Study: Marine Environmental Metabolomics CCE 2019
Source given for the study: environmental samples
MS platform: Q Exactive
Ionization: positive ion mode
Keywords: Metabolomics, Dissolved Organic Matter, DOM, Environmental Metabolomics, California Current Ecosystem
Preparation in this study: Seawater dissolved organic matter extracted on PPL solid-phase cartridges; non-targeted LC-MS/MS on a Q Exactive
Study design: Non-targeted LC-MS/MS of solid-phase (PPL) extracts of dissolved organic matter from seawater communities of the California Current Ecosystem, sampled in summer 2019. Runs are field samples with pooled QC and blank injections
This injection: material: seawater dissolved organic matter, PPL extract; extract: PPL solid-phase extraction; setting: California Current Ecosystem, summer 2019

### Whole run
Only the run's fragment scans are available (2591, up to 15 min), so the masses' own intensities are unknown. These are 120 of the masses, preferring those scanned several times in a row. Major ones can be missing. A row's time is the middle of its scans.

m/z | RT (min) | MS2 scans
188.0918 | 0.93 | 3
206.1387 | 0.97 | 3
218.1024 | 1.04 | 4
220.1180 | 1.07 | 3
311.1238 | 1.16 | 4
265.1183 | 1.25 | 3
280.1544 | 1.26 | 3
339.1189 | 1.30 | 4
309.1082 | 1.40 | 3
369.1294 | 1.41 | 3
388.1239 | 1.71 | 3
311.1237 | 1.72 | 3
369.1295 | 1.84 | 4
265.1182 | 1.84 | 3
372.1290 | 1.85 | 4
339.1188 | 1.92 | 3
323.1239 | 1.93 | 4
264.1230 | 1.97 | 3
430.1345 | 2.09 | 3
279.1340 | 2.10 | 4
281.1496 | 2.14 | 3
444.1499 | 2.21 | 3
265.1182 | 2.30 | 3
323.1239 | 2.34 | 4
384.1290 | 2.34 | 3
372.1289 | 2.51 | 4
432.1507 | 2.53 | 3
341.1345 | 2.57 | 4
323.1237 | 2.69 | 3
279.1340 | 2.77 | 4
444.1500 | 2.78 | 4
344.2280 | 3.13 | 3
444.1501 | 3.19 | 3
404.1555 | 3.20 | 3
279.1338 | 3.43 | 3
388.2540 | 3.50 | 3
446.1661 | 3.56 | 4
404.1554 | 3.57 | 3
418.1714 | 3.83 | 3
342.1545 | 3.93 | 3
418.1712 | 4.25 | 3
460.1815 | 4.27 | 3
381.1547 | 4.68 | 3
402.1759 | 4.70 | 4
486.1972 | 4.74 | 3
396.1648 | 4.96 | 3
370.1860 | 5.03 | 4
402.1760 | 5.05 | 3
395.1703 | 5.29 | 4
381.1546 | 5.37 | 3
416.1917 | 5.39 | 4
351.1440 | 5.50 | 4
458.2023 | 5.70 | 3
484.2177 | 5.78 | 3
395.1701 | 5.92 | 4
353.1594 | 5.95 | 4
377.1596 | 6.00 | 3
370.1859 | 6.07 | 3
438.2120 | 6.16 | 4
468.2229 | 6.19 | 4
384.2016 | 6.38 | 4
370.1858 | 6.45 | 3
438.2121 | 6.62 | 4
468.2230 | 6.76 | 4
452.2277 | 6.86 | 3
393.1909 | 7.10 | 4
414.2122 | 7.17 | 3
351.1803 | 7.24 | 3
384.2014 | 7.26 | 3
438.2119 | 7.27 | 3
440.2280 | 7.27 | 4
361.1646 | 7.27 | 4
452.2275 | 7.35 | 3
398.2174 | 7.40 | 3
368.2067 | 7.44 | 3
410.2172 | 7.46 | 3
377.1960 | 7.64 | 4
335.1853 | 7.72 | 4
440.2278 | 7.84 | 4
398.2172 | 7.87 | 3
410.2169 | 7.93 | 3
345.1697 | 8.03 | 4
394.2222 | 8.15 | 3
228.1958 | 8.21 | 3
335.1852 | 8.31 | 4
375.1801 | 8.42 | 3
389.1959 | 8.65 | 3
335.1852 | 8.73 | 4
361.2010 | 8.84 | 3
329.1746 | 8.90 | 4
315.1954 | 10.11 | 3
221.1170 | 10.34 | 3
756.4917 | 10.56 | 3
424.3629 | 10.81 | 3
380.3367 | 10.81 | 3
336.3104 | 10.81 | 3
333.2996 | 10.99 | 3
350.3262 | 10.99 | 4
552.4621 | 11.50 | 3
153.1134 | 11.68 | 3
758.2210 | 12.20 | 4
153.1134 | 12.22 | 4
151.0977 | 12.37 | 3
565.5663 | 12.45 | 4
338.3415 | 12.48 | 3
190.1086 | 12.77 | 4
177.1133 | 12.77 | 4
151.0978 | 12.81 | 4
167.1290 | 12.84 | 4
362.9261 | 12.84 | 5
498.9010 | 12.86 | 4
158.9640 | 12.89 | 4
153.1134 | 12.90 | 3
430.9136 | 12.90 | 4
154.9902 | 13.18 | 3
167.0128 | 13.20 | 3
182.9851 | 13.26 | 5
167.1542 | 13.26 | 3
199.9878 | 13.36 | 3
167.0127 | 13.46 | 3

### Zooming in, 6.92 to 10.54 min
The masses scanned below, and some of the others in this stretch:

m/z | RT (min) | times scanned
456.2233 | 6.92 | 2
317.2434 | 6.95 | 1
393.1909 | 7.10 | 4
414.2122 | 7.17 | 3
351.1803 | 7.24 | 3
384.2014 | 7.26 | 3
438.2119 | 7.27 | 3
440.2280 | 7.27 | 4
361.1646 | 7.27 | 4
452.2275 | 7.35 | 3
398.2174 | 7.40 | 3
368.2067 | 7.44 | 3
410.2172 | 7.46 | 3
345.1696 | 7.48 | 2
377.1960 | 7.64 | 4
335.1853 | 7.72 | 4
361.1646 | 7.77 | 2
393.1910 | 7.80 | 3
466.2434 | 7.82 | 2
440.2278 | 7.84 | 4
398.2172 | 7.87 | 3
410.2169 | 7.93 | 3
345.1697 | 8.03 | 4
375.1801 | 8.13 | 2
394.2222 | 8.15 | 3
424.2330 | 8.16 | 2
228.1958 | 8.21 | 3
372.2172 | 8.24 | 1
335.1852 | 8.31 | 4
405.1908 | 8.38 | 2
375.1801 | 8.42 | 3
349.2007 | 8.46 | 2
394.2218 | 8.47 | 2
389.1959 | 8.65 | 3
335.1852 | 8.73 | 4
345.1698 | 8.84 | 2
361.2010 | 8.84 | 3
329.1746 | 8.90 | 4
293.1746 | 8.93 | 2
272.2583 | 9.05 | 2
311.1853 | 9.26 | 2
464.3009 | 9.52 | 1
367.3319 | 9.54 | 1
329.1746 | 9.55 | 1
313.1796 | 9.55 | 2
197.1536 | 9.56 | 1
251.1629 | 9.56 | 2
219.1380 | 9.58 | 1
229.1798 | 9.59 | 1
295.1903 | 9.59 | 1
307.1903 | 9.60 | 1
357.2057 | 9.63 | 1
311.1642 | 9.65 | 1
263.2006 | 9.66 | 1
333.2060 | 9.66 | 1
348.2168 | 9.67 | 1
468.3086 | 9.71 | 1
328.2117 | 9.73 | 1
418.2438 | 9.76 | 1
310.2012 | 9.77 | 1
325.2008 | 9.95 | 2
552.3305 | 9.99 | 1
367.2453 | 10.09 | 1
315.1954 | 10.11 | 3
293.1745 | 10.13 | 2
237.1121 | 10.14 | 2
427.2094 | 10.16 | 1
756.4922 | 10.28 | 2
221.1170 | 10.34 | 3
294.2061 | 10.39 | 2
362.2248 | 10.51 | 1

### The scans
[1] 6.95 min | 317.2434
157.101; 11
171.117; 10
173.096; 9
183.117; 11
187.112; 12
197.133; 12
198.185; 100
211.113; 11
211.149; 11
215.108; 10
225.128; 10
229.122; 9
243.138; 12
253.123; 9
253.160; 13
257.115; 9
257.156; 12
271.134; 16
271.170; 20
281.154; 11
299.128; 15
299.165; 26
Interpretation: No confident match or formula.

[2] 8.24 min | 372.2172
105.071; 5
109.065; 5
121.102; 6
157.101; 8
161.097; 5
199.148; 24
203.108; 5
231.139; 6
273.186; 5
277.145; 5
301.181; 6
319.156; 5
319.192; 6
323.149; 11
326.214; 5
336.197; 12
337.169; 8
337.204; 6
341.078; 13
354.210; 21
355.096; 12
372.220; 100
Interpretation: Tentative composition C22H30NO4+.
Peak assignments: 105.071: C8H9+; 109.065: C7H9O+; 121.102: C9H13+; 161.097: C11H13O+; 199.148: C15H19+; 203.108: C13H15O2+; 231.139: C15H19O2+; 273.186: C18H25O2+ loss of C4H5NO2; 277.145: C16H21O4+ loss of C6H9N; 301.181: C19H25O3+ loss of C3H5NO; 319.192: C19H27O4+ loss of C3H3N; 336.197: C22H26NO2+ loss of 2 H2O; 337.204: C22H27NO2+•; 372.220: precursor

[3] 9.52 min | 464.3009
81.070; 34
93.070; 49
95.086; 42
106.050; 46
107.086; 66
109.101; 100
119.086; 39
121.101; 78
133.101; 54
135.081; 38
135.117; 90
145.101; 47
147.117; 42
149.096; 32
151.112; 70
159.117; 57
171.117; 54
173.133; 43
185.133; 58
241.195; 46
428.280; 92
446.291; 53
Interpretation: Ion formula C26H42NO6+; adduct and structure open.
Peak assignments: 81.070: C6H9+; 93.070: C7H9+; 95.086: C7H11+; 106.050: C3H8NO3+; 107.086: C8H11+; 109.101: C8H13+; 119.086: C9H11+; 121.101: C9H13+; 135.081: C9H11O+; 135.117: C10H15+; 147.117: C11H15+; 149.096: C10H13O+; 151.112: C10H15O+; 159.117: C12H15+; 171.117: C13H15+; 173.133: C13H17+; 185.133: C14H17+; 428.280: C26H38NO4+ loss of 2 H2O; 446.291: C26H40NO5+ loss of H2O

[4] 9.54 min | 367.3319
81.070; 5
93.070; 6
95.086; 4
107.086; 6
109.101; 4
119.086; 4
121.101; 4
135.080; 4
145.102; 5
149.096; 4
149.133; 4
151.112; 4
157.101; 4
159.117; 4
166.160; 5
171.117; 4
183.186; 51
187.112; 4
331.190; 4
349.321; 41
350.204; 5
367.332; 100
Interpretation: Tentative composition C22H43N2O2+.
Peak assignments: 81.070: C6H9+; 93.070: C7H9+; 95.086: C7H11+; 107.086: C8H11+; 109.101: C8H13+; 119.086: C9H11+; 121.101: C9H13+; 135.080: C9H11O+; 149.096: C10H13O+; 149.133: C11H17+; 151.112: C10H15O+; 159.117: C12H15+; 166.160: C11H20N+; 171.117: C13H15+; 183.186: C11H23N2+; 187.112: C13H15O+; 349.321: C22H41N2O+ loss of H2O; 367.332: precursor

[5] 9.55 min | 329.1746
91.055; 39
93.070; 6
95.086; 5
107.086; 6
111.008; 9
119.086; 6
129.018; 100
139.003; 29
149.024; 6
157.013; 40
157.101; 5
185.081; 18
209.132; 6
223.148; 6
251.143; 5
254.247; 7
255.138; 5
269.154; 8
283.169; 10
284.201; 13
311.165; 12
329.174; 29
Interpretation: Ion formula C20H25O4+; adduct and structure open.
Peak assignments: 91.055: C7H7+; 93.070: C7H9+; 95.086: C7H11+; 107.086: C8H11+; 111.008: C5H3O3+; 119.086: C9H11+; 129.018: C5H5O4+; 149.024: C8H5O3+; 185.081: C9H13O4+; 209.132: C16H17+; 223.148: C17H19+; 251.143: C18H19O+ loss of C2H6O3; 269.154: C18H21O2+ loss of C2H4O2; 283.169: C19H23O2+ loss of CH2O2; 311.165: C20H23O3+ loss of H2O; 329.174: precursor

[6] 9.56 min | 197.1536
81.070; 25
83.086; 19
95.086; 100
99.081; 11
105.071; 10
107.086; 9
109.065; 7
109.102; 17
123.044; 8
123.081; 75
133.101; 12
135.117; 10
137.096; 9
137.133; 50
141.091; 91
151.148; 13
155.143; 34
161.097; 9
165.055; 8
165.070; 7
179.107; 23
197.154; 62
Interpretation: Ion formula C12H21O2+; adduct and structure open.
Peak assignments: 81.070: C6H9+; 83.086: C6H11+; 95.086: C7H11+; 99.081: C6H11O+ loss of C6H10O; 105.071: C8H9+; 107.086: C8H11+ loss of C4H10O2; 109.065: C7H9O+ loss of C5H12O; 109.102: C8H13+ loss of C4H8O2; 123.081: C8H11O+ loss of C4H10O; 135.117: C10H15+ loss of C2H6O2; 137.096: C9H13O+ loss of C3H8O; 137.133: C10H17+ loss of C2H4O2; 141.091: C8H13O2+ loss of C4H8; 151.148: C11H19+ loss of CH2O2; 155.143: C10H19O+ loss of C2H2O; 197.154: precursor

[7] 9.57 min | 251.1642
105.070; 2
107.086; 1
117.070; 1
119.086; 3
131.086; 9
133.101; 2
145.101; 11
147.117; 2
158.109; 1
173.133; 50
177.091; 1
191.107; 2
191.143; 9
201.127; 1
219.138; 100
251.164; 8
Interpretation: Ion C15H23O3+, likely [M+H]+ of C15H22O3; structure open.
Chance of each structure for C15H22O3 [M+H]+: C=C1C2CCC(C)(C)C1CCC(=O)C2C(=O)OC, p=6%; 3-(2-adamantyl)-2-(methoxymethyl)prop-2-enoic acid, COCC(=CC1C2CC3CC(C2)CC1C3)C(=O)O, p=4%; other, p=90%
Peak assignments: 131.086: C10H11+; 173.133: C13H17+ loss of C2H6O3; 191.143: C13H19O+ loss of C2H4O2; 219.138: C14H19O2+ loss of CH4O; 251.164: precursor

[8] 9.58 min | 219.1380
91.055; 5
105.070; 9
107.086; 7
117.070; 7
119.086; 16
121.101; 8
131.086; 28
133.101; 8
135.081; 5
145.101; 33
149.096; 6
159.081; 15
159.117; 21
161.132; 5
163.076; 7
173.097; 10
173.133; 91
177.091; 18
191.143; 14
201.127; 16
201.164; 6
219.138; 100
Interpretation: Ion formula C14H19O2+; adduct and structure open.
Peak assignments: 91.055: C7H7+; 105.070: C8H9+; 107.086: C8H11+; 117.070: C9H9+; 119.086: C9H11+; 121.101: C9H13+ loss of C5H6O2; 131.086: C10H11+ loss of C4H8O2; 135.081: C9H11O+ loss of C5H8O; 149.096: C10H13O+ loss of C4H6O; 159.081: C11H11O+ loss of C3H8O; 159.117: C12H15+ loss of C2H4O2; 161.132: C12H17+ loss of C2H2O2; 163.076: C10H11O2+ loss of C4H8; 173.133: C13H17+ loss of CH2O2; 177.091: C11H13O2+ loss of C3H6; 191.143: C13H19O+ loss of CO; 201.127: C14H17O+ loss of H2O; 219.138: precursor

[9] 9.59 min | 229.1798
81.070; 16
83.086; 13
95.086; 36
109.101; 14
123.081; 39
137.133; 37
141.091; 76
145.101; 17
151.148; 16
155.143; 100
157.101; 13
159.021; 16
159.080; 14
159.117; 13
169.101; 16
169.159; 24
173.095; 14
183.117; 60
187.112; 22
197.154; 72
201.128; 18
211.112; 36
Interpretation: Ion C13H25O3+, likely [M+H]+ of C13H24O3; structure open.
Peak assignments: 81.070: C6H9+; 83.086: C6H11+; 95.086: C7H11+; 109.101: C8H13+; 123.081: C8H11O+; 137.133: C10H17+ loss of C3H8O3; 141.091: C8H13O2+ loss of C5H12O; 151.148: C11H19+ loss of C2H6O3; 155.143: C10H19O+ loss of C3H6O2; 159.117: C12H15+; 169.159: C11H21O+ loss of C2H4O2; 197.154: C12H21O2+ loss of CH4O

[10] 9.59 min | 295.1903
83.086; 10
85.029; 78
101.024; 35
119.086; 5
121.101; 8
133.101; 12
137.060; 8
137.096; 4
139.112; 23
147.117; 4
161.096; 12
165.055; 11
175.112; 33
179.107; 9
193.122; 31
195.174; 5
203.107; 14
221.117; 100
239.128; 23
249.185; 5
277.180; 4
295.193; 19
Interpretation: Ion C17H27O4+, likely [M+H]+ of C17H26O4; structure open.
Peak assignments: 83.086: C6H11+; 85.029: C4H5O2+; 101.024: C4H5O3+; 119.086: C9H11+; 121.101: C9H13+; 137.060: C8H9O2+; 137.096: C9H13O+; 139.112: C9H15O+; 161.096: C11H13O+; 165.055: C9H9O3+; 175.112: C12H15O+; 179.107: C11H15O2+; 193.122: C12H17O2+; 195.174: C13H23O+; 221.117: C13H17O3+ loss of C4H10O; 239.128: C13H19O4+ loss of C4H8; 249.185: C16H25O2+ loss of CH2O2; 295.193: precursor

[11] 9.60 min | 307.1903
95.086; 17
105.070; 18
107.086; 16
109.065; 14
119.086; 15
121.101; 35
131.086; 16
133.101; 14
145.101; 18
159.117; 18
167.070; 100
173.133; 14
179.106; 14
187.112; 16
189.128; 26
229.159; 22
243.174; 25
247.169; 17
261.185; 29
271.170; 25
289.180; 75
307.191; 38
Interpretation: Ion formula C18H27O4+; adduct and structure open.
Peak assignments: 95.086: C7H11+; 105.070: C8H9+; 107.086: C8H11+; 109.065: C7H9O+; 119.086: C9H11+; 121.101: C9H13+; 131.086: C10H11+; 159.117: C12H15+; 167.070: C9H11O3+; 173.133: C13H17+; 179.106: C11H15O2+; 187.112: C13H15O+; 189.128: C13H17O+; 229.159: C16H21O+ loss of C2H6O3; 243.174: C17H23O+ loss of CH2O2 + H2O; 247.169: C16H23O2+ loss of C2H4O2; 261.185: C17H25O2+ loss of CH2O2; 271.170: C18H23O2+ loss of 2 H2O; 289.180: C18H25O3+ loss of H2O; 307.191: precursor

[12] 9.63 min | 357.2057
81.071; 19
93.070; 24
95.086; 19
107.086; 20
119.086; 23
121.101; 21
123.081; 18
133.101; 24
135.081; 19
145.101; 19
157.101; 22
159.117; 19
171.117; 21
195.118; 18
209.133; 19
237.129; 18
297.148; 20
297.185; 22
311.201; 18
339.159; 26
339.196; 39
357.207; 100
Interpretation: Ion formula C22H29O4+; adduct and structure open.
Peak assignments: 81.071: C6H9+; 93.070: C7H9+; 95.086: C7H11+; 107.086: C8H11+; 119.086: C9H11+; 121.101: C9H13+; 123.081: C8H11O+; 135.081: C9H11O+; 159.117: C12H15+; 171.117: C13H15+; 195.118: C15H15+; 209.133: C16H17+; 297.148: C19H21O3+ loss of C3H8O; 297.185: C20H25O2+ loss of C2H4O2; 311.201: C21H27O2+ loss of CH2O2; 339.196: C22H27O3+ loss of H2O; 357.207: precursor

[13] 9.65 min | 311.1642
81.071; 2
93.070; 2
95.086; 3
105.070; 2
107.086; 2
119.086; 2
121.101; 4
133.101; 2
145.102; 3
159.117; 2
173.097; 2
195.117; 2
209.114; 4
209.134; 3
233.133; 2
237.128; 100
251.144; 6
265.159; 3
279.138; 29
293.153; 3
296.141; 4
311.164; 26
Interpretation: Ion formula C20H23O3+; adduct and structure open.
Peak assignments: 237.128: C17H17O+ loss of C3H6O2; 251.144: C18H19O+ loss of C2H4O2; 279.138: C19H19O2+ loss of CH4O; 311.164: precursor

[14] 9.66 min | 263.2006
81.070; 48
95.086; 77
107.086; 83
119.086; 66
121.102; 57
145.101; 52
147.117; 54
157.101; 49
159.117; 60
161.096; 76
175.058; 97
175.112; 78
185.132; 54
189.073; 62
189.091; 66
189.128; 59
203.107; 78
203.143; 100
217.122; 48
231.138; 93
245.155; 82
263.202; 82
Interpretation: Ion formula C17H27O2+; adduct and structure open.
Peak assignments: 81.070: C6H9+; 95.086: C7H11+; 107.086: C8H11+; 119.086: C9H11+; 121.102: C9H13+; 147.117: C11H15+; 159.117: C12H15+; 161.096: C11H13O+; 175.112: C12H15O+ loss of C5H12O; 185.132: C14H17+; 189.128: C13H17O+ loss of C4H10O; 203.143: C14H19O+ loss of C3H8O; 263.202: precursor

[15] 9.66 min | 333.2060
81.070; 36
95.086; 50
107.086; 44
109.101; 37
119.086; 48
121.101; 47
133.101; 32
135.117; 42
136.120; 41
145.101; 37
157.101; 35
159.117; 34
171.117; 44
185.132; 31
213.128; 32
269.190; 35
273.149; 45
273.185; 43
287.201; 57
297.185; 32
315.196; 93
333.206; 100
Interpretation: Ion formula C20H29O4+; adduct and structure open.
Peak assignments: 81.070: C6H9+; 95.086: C7H11+; 107.086: C8H11+; 109.101: C8H13+; 119.086: C9H11+; 121.101: C9H13+; 135.117: C10H15+; 159.117: C12H15+; 171.117: C13H15+; 185.132: C14H17+; 213.128: C15H17O+; 273.149: C17H21O3+ loss of C3H8O; 273.185: C18H25O2+ loss of C2H4O2; 287.201: C19H27O2+ loss of CH2O2; 297.185: C20H25O2+ loss of 2 H2O; 315.196: C20H27O3+ loss of H2O; 333.206: precursor

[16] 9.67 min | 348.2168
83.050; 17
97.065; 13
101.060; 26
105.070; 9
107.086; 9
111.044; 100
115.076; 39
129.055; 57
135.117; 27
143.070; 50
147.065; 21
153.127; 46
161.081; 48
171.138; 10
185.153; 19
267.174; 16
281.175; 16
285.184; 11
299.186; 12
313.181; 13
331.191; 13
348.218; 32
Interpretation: Ion formula C20H30NO4+; adduct and structure open.
Peak assignments: 83.050: C5H7O+; 97.065: C6H9O+; 101.060: C5H9O2+; 105.070: C8H9+; 107.086: C8H11+; 111.044: C6H7O2+; 115.076: C6H11O2+; 129.055: C6H9O3+; 135.117: C10H15+; 143.070: C7H11O3+; 147.065: C6H11O4+; 153.127: C10H17O+; 161.081: C7H13O4+; 171.138: C10H19O2+; 185.153: C11H21O2+; 281.175: C16H25O4+ loss of C4H5N; 313.181: C20H25O3+ loss of H2O + NH3; 331.191: C20H27O4+ loss of NH3; 348.218: precursor

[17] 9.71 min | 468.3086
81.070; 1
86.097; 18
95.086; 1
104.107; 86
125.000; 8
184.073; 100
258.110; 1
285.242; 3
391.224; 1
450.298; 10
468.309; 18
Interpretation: Lipid: LPC 14:0 (C22H46NO7P, [M+H]+). The spectrum gives chain length, not branching or attachment site.
Peak assignments: 86.097: C5H12N+; 104.107: C5H14NO+; 125.000: C2H6O4P+; 184.073: C5H15NO4P+; 450.298: C22H45NO6P+ loss of H2O; 468.309: precursor

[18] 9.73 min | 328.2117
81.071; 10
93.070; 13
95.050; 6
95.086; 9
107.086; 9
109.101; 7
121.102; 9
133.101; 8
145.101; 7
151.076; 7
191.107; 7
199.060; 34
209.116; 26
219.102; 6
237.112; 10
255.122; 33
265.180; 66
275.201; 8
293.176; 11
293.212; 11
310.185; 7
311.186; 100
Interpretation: Ion C17H30NO5+, likely [M+NH4]+ of C17H26O5; structure open.
Peak assignments: 81.071: C6H9+; 93.070: C7H9+; 95.050: C6H7O+; 95.086: C7H11+; 107.086: C8H11+; 109.101: C8H13+; 121.102: C9H13+; 151.076: C9H11O2+; 199.060: C9H11O5+; 265.180: C16H25O3+ loss of CH5NO2; 293.176: C17H25O4+ loss of H2O + NH3; 311.186: C17H27O5+ loss of NH3

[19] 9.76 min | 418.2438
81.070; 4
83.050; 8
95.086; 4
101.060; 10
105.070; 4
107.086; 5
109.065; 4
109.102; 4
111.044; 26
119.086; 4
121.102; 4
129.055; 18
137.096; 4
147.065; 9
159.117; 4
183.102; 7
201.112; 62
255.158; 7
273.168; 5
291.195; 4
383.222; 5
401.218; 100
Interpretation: Ion formula C20H36NO8+; adduct and structure open.
Peak assignments: 83.050: C5H7O+; 95.086: C7H11+; 101.060: C5H9O2+; 107.086: C8H11+; 111.044: C6H7O2+; 119.086: C9H11+; 129.055: C6H9O3+; 147.065: C6H11O4+; 183.102: C10H15O3+; 201.112: C10H17O4+; 401.218: C20H33O8+ loss of NH3

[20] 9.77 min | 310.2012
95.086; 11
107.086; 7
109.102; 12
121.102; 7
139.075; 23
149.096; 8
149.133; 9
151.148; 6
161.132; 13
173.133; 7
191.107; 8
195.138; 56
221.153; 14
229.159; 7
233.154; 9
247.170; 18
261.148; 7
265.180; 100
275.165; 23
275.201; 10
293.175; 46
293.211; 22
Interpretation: Ion formula C17H28NO4+; adduct and structure open.
Peak assignments: 95.086: C7H11+; 107.086: C8H11+; 109.102: C8H13+; 121.102: C9H13+; 139.075: C8H11O2+; 149.096: C10H13O+; 149.133: C11H17+; 151.148: C11H19+; 161.132: C12H17+; 173.133: C13H17+; 191.107: C12H15O2+; 195.138: C12H19O2+; 221.153: C14H21O2+ loss of C3H7NO2; 229.159: C16H21O+; 233.154: C15H21O2+ loss of C2H7NO2; 247.170: C16H23O2+ loss of CH5NO2; 261.148: C16H21O3+; 265.180: C16H25O3+ loss of CH3NO; 275.165: C17H23O3+ loss of H2O + NH3; 293.175: C17H25O4+ loss of NH3

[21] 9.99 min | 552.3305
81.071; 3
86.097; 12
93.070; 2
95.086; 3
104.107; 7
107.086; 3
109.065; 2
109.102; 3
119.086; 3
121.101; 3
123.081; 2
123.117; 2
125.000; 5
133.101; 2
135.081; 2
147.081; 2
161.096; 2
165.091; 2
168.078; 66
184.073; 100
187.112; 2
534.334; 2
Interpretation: Tentatively the lipid PC 18:1;O (C26H50NO9P, [M+H]+). This scan alone may not settle the call.
Peak assignments: 86.097: C5H12N+; 104.107: C5H14NO+; 125.000: C2H6O4P+; 168.078: C5H15NO3P+; 184.073: C5H15NO4P+

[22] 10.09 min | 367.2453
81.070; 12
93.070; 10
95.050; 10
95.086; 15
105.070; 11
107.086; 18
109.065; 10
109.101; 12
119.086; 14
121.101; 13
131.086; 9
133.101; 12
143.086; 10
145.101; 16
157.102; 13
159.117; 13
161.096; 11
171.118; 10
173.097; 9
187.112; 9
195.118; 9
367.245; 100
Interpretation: Ion C19H36NaO5+, likely [M+Na]+ of C19H36O5; structure open. This ion alone may not settle the call.
Peak assignments: 81.070: C6H9+; 93.070: C7H9+; 95.050: C6H7O+; 95.086: C7H11+; 105.070: C8H9+; 107.086: C8H11+; 109.065: C7H9O+; 109.101: C8H13+; 119.086: C9H11+; 121.101: C9H13+; 131.086: C10H11+; 143.086: C11H11+; 159.117: C12H15+; 161.096: C11H13O+; 171.118: C13H15+; 187.112: C13H15O+; 367.245: precursor

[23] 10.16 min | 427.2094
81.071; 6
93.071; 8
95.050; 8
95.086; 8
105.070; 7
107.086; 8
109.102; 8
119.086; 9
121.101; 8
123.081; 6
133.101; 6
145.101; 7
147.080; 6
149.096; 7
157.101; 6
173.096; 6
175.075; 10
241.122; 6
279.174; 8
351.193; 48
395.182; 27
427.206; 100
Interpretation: Fragments with one fitting formula: 123.081 C8H11O+, 121.101 C9H13+, 119.086 C9H11+, 109.102 C8H13+, 107.086 C8H11+, 105.070 C8H9+, 95.086 C7H11+, 95.050 C6H7O+, 93.071 C7H9+, 81.071 C6H9+.

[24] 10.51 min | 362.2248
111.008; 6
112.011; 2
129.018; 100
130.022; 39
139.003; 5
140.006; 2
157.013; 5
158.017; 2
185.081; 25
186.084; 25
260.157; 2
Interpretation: Tentatively Tributyl citrate, CCCCOC(=O)CC(O)(CC(=O)OCCCC)C(=O)OCCCC (C18H32O7, [M+H]+). What was isolated is the M+1 isotope of that ion.

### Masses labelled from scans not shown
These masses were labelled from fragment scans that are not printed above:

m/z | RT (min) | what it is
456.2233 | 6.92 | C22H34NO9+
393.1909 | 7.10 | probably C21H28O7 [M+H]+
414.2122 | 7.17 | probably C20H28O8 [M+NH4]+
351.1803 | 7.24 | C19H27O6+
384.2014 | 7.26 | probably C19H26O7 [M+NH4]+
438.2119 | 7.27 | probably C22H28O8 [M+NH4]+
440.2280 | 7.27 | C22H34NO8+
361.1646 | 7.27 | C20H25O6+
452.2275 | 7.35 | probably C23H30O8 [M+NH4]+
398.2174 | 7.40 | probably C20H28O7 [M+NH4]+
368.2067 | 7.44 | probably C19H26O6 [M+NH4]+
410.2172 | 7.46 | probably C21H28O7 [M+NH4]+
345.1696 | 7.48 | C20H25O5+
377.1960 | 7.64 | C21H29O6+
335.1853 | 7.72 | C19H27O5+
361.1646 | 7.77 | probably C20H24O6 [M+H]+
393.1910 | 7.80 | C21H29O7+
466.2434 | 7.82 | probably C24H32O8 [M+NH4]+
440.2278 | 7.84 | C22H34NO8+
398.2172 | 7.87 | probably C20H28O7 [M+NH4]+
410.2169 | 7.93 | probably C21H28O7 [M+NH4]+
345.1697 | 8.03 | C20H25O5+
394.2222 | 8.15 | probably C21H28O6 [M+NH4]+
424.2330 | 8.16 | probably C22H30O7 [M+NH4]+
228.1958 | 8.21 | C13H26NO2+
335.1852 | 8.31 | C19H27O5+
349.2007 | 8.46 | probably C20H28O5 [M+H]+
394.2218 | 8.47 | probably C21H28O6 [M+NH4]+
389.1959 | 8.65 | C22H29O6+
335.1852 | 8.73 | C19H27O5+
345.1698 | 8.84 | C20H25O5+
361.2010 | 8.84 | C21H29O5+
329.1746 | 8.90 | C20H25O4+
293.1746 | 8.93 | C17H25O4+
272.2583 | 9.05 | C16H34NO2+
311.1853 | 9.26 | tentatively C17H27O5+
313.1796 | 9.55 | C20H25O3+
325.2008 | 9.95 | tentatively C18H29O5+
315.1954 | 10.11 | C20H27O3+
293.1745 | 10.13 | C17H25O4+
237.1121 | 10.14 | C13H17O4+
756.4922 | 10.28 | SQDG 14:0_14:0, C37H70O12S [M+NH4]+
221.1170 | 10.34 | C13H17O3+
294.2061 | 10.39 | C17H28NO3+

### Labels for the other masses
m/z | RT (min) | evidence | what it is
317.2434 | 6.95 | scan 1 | not assigned
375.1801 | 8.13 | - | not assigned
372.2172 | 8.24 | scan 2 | tentatively C22H30NO4+
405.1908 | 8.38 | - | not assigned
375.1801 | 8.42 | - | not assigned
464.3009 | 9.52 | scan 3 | C26H42NO6+
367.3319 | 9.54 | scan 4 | tentatively C22H43N2O2+
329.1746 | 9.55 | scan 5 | C20H25O4+
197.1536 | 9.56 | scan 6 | C12H21O2+
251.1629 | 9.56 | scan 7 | probably C15H22O3 [M+H]+
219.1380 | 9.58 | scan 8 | C14H19O2+
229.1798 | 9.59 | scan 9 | probably C13H24O3 [M+H]+
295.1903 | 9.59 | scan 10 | probably C17H26O4 [M+H]+
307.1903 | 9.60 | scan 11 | C18H27O4+
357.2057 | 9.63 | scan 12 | C22H29O4+
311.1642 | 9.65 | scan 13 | C20H23O3+
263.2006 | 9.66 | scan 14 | C17H27O2+
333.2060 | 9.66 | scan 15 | C20H29O4+
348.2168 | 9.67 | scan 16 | C20H30NO4+
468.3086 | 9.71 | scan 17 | LPC 14:0, C22H46NO7P [M+H]+
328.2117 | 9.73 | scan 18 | probably C17H26O5 [M+NH4]+
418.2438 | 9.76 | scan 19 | C20H36NO8+
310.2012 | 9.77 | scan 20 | C17H28NO4+
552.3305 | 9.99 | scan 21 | tentatively PC 18:1;O, C26H50NO9P [M+H]+
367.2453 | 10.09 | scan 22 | probably C19H36O5 [M+Na]+
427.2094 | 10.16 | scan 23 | not assigned
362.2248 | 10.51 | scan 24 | perhaps an isotope peak of C18H33O7+